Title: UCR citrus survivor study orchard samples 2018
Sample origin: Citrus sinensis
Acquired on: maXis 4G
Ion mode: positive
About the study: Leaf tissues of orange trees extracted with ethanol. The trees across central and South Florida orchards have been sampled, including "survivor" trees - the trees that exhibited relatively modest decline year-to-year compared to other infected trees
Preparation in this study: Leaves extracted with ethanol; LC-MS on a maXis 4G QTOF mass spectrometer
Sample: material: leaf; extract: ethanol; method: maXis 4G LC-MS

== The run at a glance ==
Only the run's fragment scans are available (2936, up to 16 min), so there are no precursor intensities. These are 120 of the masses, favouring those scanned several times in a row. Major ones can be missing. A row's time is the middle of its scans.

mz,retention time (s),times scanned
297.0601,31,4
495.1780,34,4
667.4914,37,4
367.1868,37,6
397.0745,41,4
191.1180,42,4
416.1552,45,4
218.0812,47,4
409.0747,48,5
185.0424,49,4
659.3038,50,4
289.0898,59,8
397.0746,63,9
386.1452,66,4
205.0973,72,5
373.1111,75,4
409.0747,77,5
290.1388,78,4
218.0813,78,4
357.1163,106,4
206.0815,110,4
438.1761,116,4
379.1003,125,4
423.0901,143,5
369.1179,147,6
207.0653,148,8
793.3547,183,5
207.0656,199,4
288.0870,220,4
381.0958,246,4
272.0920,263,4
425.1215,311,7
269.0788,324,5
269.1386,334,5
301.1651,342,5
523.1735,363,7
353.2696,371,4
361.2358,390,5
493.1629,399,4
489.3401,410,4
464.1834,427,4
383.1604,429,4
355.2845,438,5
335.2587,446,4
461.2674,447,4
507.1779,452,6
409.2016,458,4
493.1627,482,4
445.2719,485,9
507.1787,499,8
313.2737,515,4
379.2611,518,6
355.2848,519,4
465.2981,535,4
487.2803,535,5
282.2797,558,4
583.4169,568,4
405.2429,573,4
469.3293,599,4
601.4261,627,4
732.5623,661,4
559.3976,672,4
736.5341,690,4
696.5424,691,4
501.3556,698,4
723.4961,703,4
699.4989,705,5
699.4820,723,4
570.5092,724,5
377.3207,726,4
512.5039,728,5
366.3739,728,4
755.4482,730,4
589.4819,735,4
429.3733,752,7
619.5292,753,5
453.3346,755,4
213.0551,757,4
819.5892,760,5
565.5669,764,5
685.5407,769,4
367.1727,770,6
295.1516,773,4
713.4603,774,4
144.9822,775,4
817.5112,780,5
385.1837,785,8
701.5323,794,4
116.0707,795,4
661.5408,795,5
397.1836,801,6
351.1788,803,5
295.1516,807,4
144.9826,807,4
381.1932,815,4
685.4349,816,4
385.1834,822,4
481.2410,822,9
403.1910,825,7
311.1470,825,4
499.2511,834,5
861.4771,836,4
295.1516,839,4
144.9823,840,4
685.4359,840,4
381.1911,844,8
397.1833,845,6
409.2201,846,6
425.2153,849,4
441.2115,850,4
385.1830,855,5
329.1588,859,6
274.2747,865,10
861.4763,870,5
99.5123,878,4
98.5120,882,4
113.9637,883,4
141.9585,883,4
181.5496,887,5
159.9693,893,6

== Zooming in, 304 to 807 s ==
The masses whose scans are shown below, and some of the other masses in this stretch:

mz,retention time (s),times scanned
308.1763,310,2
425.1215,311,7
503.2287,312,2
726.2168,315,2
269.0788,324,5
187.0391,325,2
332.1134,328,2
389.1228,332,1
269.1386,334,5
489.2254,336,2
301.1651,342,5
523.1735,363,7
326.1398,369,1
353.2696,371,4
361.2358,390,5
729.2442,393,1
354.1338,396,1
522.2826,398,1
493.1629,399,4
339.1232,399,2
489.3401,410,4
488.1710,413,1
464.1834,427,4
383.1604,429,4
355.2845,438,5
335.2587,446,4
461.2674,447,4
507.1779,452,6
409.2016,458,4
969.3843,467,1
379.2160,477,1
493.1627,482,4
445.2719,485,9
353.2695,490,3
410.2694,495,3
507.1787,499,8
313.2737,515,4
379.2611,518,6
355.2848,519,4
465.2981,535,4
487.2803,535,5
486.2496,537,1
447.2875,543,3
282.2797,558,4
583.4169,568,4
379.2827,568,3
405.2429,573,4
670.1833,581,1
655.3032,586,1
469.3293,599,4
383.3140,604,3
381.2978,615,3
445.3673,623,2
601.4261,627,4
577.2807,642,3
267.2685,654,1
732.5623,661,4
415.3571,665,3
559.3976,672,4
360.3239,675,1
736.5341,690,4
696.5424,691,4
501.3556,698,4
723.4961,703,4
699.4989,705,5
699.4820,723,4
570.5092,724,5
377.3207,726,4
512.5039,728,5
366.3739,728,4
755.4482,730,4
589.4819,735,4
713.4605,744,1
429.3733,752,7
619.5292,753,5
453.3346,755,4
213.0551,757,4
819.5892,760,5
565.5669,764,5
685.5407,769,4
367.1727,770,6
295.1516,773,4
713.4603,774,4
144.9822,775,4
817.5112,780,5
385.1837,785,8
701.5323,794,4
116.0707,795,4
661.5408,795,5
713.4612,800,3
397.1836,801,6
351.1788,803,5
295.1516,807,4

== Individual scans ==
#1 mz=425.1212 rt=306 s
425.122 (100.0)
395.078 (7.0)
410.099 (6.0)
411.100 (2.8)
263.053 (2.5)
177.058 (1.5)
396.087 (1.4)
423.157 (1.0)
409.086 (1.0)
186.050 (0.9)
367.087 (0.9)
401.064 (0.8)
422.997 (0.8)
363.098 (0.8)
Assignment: Likely formula C21H22O8 ([M+Na]+, ion C21H22NaO8+).

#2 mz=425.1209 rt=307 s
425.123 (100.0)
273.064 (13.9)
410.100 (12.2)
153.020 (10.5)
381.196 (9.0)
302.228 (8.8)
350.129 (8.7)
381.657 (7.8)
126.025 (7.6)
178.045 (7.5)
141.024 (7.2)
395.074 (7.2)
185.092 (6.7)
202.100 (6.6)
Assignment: Best ion formula, uncertain: C21H22NaO8+. This scan alone may not settle the call.

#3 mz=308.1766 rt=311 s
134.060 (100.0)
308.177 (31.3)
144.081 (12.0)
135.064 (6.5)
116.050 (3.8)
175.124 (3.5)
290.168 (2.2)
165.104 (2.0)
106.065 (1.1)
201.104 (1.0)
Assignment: Likely Evodiamide, CNc1ccccc1C(=O)N(C)CCc1c[nH]c2ccccc12 (C19H21N3O, [M+H]+). Confidence 0.74.
Chance of each structure for C19H21N3O [M+H]+: 74% Evodiamide, CNc1ccccc1C(=O)N(C)CCc1c[nH]c2ccccc12; 26% not listed
Peak formulas, by exact mass: m/z 134.060 C8H8NO+; m/z 144.081 C10H10N+; m/z 308.177 C19H22N3O+ precursor

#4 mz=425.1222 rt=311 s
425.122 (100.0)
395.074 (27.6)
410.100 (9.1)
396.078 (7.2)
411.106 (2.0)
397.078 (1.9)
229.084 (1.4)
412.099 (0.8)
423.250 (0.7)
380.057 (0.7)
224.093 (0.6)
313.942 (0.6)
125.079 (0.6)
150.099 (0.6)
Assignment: Likely formula C21H22O8 ([M+Na]+, ion C21H22NaO8+). This scan alone may not settle the call. Confidence 0.75.
Peak formulas, by exact mass: m/z 229.084 C12H14NaO3+; m/z 395.074 C19H16NaO8+ loss of C2H6; m/z 411.106 C20H20NaO8+ loss of CH2; m/z 425.122 C21H22NaO8+ precursor

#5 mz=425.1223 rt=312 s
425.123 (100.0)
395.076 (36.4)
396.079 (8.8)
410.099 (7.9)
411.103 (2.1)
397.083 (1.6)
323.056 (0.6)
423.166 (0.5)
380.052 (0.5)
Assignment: Ion formula C21H22NaO8+; adduct and structure open. This scan alone may not settle the call.

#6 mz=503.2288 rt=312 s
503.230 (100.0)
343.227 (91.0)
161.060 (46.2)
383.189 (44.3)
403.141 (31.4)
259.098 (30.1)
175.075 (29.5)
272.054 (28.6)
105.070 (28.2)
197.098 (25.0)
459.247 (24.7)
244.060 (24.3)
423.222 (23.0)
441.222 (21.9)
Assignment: Best ion formula, uncertain: C27H35O9+. This scan alone may not settle the call.

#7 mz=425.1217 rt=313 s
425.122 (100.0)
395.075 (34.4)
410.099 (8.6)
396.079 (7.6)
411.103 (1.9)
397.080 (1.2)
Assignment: Likely Nobiletin, COc1ccc(-c2cc(=O)c3c(OC)c(OC)c(OC)c(OC)c3o2)cc1OC (C21H22O8, [M+Na]+). Confidence 0.72. Likely class: Flavonoids.
Chance of each structure for C21H22O8 [M+Na]+: 72% Nobiletin, COc1ccc(-c2cc(=O)c3c(OC)c(OC)c(OC)c(OC)c3o2)cc1OC; 28% not listed
Peak formulas, by exact mass: m/z 395.075 C19H16NaO8+ loss of C2H6; m/z 410.099 C20H19NaO8+•; m/z 425.122 C21H22NaO8+ precursor

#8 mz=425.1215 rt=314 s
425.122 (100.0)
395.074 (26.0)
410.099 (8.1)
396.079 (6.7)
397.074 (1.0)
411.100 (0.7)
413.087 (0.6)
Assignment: Likely formula C21H22O8 ([M+Na]+, ion C21H22NaO8+). This scan alone may not settle the call. Confidence 0.78.
Peak formulas, by exact mass: m/z 395.074 C19H16NaO8+ loss of C2H6; m/z 425.122 C21H22NaO8+ precursor

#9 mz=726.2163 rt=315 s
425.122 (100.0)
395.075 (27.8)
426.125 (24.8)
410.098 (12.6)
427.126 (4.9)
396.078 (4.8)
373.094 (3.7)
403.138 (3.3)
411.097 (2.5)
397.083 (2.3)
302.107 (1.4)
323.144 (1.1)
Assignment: Tentative formulas, best first: C37H37NNaO13+, score 0.17; C32H41NO16P+, score 0.08. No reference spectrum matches.

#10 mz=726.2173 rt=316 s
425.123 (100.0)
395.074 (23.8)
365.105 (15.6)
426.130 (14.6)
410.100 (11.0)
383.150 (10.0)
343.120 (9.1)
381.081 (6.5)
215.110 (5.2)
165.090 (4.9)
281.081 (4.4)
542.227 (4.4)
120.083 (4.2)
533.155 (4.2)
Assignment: Best ion formula, uncertain: C37H42Cl2N3O6S+. Confidence 0.58.
Peak formulas, by exact mass: m/z 215.110 C11H19O2S+; m/z 410.100 C16H24Cl2N2O6+•; m/z 426.130 C24H25ClNO2S+

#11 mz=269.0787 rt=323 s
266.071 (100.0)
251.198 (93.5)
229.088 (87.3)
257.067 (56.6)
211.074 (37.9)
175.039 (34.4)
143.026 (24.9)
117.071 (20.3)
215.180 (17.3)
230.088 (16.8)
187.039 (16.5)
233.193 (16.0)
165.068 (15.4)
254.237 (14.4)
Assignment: Best ion formula, uncertain: C14H14NaO4+. This scan alone may not settle the call. Much of the strong signal is not assigned to this ion.

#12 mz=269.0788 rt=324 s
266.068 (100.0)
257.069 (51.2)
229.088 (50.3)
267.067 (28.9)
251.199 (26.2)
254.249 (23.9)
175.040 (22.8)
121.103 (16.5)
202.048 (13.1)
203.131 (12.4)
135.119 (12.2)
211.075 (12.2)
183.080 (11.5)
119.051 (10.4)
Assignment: Best ion formula, uncertain: C14H14NaO4+. Much of the strong signal is not assigned to this ion.

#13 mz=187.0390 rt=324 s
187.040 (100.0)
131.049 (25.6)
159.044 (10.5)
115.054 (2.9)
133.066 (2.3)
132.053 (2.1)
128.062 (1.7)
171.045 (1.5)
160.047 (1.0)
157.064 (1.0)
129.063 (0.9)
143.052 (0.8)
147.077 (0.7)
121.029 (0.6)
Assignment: Tentatively angelicin, O=c1ccc2ccc3occc3c2o1 or a related isomer (C11H6O3, [M+H]+). This scan alone may not settle the call. Confidence 0.54.
Chance of each structure for C11H6O3 [M+H]+: 4% O=c1cc2ccoc3ccoc(c1)c23; 4% angelicin, O=c1ccc2ccc3occc3c2o1; 3% furo[2,3-g]chromen-6-one, O=c1ccc2cc3occc3cc2o1; 3% Psoralen, O=c1ccc2cc3ccoc3cc2o1; 3% Bakuchicin, O=c1ccc2c(ccc3ccoc32)o1; 83% not listed
Peak formulas, by exact mass: m/z 115.054 C9H7+ loss of C2O3; m/z 131.049 C9H7O+ loss of C2O2; m/z 159.044 C10H7O2+ loss of CO; m/z 187.040 C11H7O3+ precursor

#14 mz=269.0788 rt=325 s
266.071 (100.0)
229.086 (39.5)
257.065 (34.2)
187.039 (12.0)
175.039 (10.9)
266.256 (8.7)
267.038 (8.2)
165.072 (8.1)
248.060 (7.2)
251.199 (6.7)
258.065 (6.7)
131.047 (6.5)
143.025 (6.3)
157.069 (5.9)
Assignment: Best ion formula, uncertain: C14H14NaO4+. This scan alone may not settle the call. Much of the strong signal is not assigned to this ion.

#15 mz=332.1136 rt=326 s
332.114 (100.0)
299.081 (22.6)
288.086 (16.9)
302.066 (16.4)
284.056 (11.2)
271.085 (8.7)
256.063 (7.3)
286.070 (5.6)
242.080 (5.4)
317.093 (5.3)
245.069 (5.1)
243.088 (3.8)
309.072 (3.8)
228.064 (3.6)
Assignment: Ion formula C17H18NO6+; adduct and structure open. This scan alone may not settle the call.

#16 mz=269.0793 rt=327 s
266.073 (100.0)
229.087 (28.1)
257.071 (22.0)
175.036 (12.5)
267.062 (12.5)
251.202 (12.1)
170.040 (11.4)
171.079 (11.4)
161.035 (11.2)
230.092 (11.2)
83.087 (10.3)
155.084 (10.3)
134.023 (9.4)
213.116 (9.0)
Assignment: Best ion formula, uncertain: C14H14NaO4+. This scan alone may not settle the call. Much of the strong signal is not assigned to this ion.

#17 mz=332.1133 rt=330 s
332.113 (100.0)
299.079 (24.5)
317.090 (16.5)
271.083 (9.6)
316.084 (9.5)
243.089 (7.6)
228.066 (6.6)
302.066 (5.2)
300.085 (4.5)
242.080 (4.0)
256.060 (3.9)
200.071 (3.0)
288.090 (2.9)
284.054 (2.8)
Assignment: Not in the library, but it fragments like 2-hydroxy-1,3-dimethoxy-10-methylacridin-9-one (COc1cc2c(c(OC)c1O)c(=O)c1ccccc1n2C) offset by +46.0055 = +CH2O2. Ion C17H18NO6+, neutral C17H17NO6. The formula is firmer than the structure.
Peak formulas, by exact mass: m/z 200.071 C12H10NO2+; m/z 228.066 C13H10NO3+; m/z 242.080 C11H14O6+•; m/z 243.089 C14H13NO3+•; m/z 256.060 C14H10NO4+ loss of C3H8O2; m/z 271.083 C15H13NO4+•; m/z 299.079 C16H13NO5+•; m/z 302.066 C15H12NO6+ loss of C2H6; m/z 317.090 C16H15NO6+•; m/z 332.113 C17H18NO6+ precursor

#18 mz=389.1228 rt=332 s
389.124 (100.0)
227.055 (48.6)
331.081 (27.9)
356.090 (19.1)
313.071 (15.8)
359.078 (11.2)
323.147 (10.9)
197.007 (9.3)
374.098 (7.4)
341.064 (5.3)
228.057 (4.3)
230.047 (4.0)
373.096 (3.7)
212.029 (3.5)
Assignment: Likely formula C20H20O8 ([M+H]+, ion C20H21O8+). Confidence 0.95.
Peak formulas, by exact mass: m/z 227.055 C10H11O6+; m/z 313.071 C17H13O6+ loss of C3H8O2; m/z 331.081 C17H15O7+ loss of C3H6O; m/z 356.090 C19H16O7+•; m/z 359.078 C18H15O8+ loss of C2H6; m/z 374.098 C19H18O8+•; m/z 389.124 C20H21O8+ precursor

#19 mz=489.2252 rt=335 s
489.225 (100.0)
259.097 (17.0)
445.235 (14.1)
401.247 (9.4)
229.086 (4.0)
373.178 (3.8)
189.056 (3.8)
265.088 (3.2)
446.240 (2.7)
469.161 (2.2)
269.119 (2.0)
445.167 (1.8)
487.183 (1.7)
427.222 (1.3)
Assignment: Likely formula C28H34O6 ([M+Na]+, ion C28H34NaO6+). Confidence 0.93.
Peak formulas, by exact mass: m/z 189.056 C11H9O3+; m/z 229.086 C14H13O3+; m/z 259.097 C15H15O4+; m/z 373.178 C23H26NaO3+; m/z 445.235 C27H34NaO4+ loss of CO2; m/z 489.225 C28H34NaO6+ precursor

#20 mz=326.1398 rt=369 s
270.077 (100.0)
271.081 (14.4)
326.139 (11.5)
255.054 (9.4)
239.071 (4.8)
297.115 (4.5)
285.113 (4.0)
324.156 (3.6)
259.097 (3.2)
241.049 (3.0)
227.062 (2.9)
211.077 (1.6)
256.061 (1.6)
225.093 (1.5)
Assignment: Ion formula C19H20NO4+; adduct and structure open. Confidence 1.00.
Chance of each structure for C19H19NO4 [M+H]+: 22% Junosine, CC(C)=CCc1c(O)cc2c(c1O)c(=O)c1cccc(O)c1n2C; 10% Buxifoliadine C, COc1cc2[nH]c3c(O)cccc3c(=O)c2c(O)c1CC=C(C)C; 6% Glycocitrine-I, CC(C)=CCc1c(O)cc(O)c2c(=O)c3cccc(O)c3n(C)c12; 62% not listed
Peak formulas, by exact mass: m/z 239.071 C15H11O3+ loss of C4H9NO; m/z 270.077 C15H12NO4+ loss of C4H8; m/z 326.139 C19H20NO4+ precursor

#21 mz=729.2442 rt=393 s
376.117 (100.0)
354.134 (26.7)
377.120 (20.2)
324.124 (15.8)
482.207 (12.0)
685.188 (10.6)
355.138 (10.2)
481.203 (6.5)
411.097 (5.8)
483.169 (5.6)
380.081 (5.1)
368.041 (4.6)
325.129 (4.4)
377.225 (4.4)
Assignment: Best ion formula, uncertain: C40H38N2NaO10+. This scan alone may not settle the call. Confidence 0.86.
Peak formulas, by exact mass: m/z 324.124 C19H18NO4+; m/z 354.134 C20H20NO5+; m/z 368.041 C18H10NO8+; m/z 376.117 C22H18NO5+; m/z 411.097 C24H15N2O5+

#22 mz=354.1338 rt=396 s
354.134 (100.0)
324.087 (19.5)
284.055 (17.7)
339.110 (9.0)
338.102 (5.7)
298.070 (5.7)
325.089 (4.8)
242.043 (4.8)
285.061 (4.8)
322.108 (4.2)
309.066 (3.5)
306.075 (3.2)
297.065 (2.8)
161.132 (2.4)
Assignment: Ion formula C20H20NO5+; adduct and structure open. Confidence 1.00.
Peak formulas, by exact mass: m/z 284.055 C15H10NO5+ loss of C5H10; m/z 298.070 C16H12NO5+ loss of C4H8; m/z 306.075 C18H12NO4+; m/z 322.108 C19H16NO4+ loss of CH4O; m/z 324.087 C18H14NO5+ loss of C2H6; m/z 338.102 C19H16NO5+ loss of CH4; m/z 339.110 C19H17NO5+•; m/z 354.134 C20H20NO5+ precursor

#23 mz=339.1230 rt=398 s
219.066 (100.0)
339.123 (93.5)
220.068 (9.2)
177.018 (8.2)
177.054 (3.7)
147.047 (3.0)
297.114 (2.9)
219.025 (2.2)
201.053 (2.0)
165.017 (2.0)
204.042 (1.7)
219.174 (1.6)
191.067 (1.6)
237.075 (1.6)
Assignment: Likely formula C20H18O5 ([M+H]+, ion C20H19O5+). Confidence 0.98.
Chance of each structure for C20H18O5 [M+H]+: 8% CC1(C)C=Cc2c(cc(O)c(C(=O)C=Cc3ccc(O)cc3)c2O)O1; 4% CC1(C)C=Cc2c(cc(O)c3c2OC(c2ccc(O)cc2)CC3=O)O1; 88% not listed
Peak formulas, by exact mass: m/z 177.018 C9H5O4+; m/z 219.066 C12H11O4+; m/z 339.123 C20H19O5+ precursor

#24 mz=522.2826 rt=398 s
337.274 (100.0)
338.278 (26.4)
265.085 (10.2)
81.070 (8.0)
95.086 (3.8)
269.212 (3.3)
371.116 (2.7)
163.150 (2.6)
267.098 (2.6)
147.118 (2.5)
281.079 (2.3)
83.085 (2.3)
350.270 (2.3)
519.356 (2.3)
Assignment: Ion formula C24H45NO9P+; adduct and structure open. Confidence 0.99. Likely class: Glycerophospholipids.
Peak formulas, by exact mass: m/z 81.070 C6H9+; m/z 265.085 C17H13O3+; m/z 337.274 C21H37O3+

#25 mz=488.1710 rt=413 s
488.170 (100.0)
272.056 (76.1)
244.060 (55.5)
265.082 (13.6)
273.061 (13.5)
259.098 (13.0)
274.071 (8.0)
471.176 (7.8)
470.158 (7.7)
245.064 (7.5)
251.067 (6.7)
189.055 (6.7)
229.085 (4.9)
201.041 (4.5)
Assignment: Tentative formulas, best first: C20H30N3O9S+, score 0.11. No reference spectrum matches.

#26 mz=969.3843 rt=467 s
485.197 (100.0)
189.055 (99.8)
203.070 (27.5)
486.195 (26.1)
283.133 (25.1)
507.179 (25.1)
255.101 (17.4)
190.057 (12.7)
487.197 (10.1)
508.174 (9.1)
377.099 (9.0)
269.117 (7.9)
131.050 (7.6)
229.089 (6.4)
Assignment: Best ion formula, uncertain: C60H57O12+. Another ion of the same compound would help confirm this. Confidence 0.73.
Peak formulas, by exact mass: m/z 131.050 C9H7O+; m/z 189.055 C11H9O3+; m/z 203.070 C12H11O3+; m/z 255.101 C16H15O3+; m/z 269.117 C17H17O3+; m/z 283.133 C18H19O3+; m/z 485.197 C30H29O6+; m/z 507.179 C32H27O6+

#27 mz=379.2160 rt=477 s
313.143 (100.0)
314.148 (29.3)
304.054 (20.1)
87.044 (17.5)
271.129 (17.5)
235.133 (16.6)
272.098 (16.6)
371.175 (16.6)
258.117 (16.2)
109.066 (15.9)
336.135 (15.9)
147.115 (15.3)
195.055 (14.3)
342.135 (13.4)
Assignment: Fragments with one fitting formula: 87.044 C4H7O2+. No formula scored well. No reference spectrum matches.

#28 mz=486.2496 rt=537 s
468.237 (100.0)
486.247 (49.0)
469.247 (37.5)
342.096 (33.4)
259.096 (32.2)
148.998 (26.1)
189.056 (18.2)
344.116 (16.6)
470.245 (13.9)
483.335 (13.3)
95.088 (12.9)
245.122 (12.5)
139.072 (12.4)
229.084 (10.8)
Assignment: Best ion formula, uncertain: C27H36NO7+. Confidence 0.83.
Peak formulas, by exact mass: m/z 259.096 C15H15O4+; m/z 342.096 C18H16NO6+; m/z 468.237 C27H34NO6+ loss of H2O; m/z 469.247 C27H35NO6+•; m/z 486.247 C27H36NO7+ precursor

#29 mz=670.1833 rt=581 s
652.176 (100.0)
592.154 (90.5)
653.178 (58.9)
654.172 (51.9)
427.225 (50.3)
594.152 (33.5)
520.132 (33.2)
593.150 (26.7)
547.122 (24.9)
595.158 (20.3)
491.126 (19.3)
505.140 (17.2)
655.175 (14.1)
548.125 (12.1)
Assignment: Level 4: C28H28FN9O8S | [M+H]+.
Peak formulas, by exact mass: m/z 592.154 C26H23FN9O5S+ loss of C2H6O3; m/z 593.150 C27H24FN7O6S+•; m/z 595.158 C27H27N6O8S+ loss of CH2FN3; m/z 652.176 C28H27FN9O7S+ loss of H2O; m/z 653.178 C28H28FN9O7S+•

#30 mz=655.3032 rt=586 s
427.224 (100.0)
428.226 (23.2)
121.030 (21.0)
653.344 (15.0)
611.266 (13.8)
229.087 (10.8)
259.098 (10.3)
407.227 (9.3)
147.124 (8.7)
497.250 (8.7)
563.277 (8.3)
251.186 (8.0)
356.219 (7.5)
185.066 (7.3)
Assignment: Fragments with one fitting formula: 147.124 C5H15N4O+. No formula scored well. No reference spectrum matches.

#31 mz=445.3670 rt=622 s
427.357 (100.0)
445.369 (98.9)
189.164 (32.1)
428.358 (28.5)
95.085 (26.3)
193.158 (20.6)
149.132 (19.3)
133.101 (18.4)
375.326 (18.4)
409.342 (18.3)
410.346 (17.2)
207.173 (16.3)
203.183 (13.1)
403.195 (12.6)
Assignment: Ion formula C29H49O3+; adduct and structure open. Confidence 0.98.
Peak formulas, by exact mass: m/z 95.085 C7H11+; m/z 133.101 C10H13+; m/z 149.132 C11H17+; m/z 189.164 C14H21+; m/z 193.158 C13H21O+; m/z 375.326 C25H43O2+ loss of C4H6O; m/z 427.357 C29H47O2+ loss of H2O; m/z 445.369 C29H49O3+ precursor

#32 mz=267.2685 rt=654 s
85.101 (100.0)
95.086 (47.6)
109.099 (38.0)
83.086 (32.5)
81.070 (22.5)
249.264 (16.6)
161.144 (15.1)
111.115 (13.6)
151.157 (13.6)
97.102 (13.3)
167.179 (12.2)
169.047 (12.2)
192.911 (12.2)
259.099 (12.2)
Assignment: Ion formula C18H35O+; adduct and structure open. Confidence 0.99.
Peak formulas, by exact mass: m/z 81.070 C6H9+; m/z 83.086 C6H11+; m/z 85.101 C6H13+; m/z 95.086 C7H11+; m/z 97.102 C7H13+; m/z 167.179 C12H23+

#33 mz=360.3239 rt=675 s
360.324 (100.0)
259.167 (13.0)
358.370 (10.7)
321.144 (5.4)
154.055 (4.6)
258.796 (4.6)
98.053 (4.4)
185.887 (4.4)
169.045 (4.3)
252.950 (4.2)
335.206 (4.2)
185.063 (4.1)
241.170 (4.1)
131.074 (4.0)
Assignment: Ion formula C22H43NNaO+; adduct and structure open. Another ion of the same compound would help confirm this.

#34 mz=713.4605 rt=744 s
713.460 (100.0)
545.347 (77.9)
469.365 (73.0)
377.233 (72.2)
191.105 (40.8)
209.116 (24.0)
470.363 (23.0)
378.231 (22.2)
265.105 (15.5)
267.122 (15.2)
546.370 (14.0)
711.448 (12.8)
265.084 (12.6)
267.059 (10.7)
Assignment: No formula scored well. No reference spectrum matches.

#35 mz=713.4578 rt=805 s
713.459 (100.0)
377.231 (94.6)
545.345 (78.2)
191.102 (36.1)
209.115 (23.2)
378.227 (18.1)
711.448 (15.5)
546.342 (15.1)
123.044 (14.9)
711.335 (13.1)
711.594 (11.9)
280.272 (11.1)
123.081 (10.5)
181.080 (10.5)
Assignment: Fragments with one fitting formula: 123.081 C8H11O+. No formula scored well. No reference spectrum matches.

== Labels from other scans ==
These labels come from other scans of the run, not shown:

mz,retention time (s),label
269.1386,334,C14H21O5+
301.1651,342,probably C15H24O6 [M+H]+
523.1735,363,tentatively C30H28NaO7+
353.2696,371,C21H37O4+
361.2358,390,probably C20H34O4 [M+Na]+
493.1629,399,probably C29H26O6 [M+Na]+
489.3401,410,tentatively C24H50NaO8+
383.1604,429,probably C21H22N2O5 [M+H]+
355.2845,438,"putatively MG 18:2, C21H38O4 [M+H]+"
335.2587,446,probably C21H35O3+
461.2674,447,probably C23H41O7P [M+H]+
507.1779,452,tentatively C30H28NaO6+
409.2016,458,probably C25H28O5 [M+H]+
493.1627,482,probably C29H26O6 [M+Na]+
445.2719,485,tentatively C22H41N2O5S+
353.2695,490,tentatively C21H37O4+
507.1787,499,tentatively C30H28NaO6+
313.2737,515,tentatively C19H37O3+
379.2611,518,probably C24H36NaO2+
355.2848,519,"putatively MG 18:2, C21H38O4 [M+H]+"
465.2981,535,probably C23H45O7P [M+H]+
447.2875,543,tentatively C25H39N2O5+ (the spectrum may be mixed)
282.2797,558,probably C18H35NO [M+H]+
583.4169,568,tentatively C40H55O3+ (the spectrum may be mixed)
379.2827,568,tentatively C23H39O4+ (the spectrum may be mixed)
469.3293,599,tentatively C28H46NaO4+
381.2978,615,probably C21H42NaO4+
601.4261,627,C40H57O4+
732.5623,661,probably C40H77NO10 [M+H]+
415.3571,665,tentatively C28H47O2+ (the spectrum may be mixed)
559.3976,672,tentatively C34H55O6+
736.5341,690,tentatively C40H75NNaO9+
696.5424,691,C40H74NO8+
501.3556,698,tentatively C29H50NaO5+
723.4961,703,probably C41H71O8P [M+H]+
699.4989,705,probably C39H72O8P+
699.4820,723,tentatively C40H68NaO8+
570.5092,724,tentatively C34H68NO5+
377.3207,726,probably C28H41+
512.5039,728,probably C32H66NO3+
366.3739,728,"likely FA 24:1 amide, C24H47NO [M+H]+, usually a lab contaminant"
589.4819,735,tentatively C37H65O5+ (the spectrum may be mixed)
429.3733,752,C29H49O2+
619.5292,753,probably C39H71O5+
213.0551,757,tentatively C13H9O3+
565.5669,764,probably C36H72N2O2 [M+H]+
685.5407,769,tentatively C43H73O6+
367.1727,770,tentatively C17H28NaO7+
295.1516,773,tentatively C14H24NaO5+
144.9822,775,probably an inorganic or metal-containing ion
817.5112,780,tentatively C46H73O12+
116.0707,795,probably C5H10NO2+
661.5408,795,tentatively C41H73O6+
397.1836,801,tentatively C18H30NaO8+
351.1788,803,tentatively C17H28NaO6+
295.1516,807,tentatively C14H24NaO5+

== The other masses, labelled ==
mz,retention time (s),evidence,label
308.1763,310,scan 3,"likely Evodiamide, C19H21N3O [M+H]+"
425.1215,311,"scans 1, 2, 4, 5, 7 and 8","likely Nobiletin, C21H22O8 [M+Na]+"
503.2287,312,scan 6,tentatively C27H35O9+
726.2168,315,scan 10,tentatively C37H42Cl2N3O6S+
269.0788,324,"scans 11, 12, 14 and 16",tentatively C14H14NaO4+ (the spectrum may be mixed)
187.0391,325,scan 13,"tentatively angelicin or an isomer, C11H6O3 [M+H]+"
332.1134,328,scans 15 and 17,probably C17H18NO6+
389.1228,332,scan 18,probably C20H20O8 [M+H]+
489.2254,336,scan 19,probably C28H34O6 [M+Na]+
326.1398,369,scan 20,C19H20NO4+
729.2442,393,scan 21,tentatively C40H38N2NaO10+
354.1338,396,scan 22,C20H20NO5+
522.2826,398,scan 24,C24H45NO9P+
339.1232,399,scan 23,probably C20H18O5 [M+H]+
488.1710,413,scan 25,no label
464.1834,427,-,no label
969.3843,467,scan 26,tentatively C60H57O12+
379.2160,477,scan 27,no label
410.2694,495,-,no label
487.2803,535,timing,probably [M+Na]+ of the molecule that gives 465.2981 (C23H45O7P)
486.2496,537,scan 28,tentatively C27H36NO7+
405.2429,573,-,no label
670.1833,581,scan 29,probably C28H28FN9O8S [M+H]+
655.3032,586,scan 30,no label
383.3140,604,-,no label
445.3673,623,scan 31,C29H49O3+
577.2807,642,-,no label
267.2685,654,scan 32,C18H35O+
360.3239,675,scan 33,probably C22H43NNaO+
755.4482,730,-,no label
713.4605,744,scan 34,no label
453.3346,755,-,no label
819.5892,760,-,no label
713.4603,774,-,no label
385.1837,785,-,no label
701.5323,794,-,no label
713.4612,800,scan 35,no label

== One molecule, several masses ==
- At 535 s, 2 masses probably come from one molecule, C23H45O7P: 465.2981 [M+H]+ and 487.2803 [M+Na]+.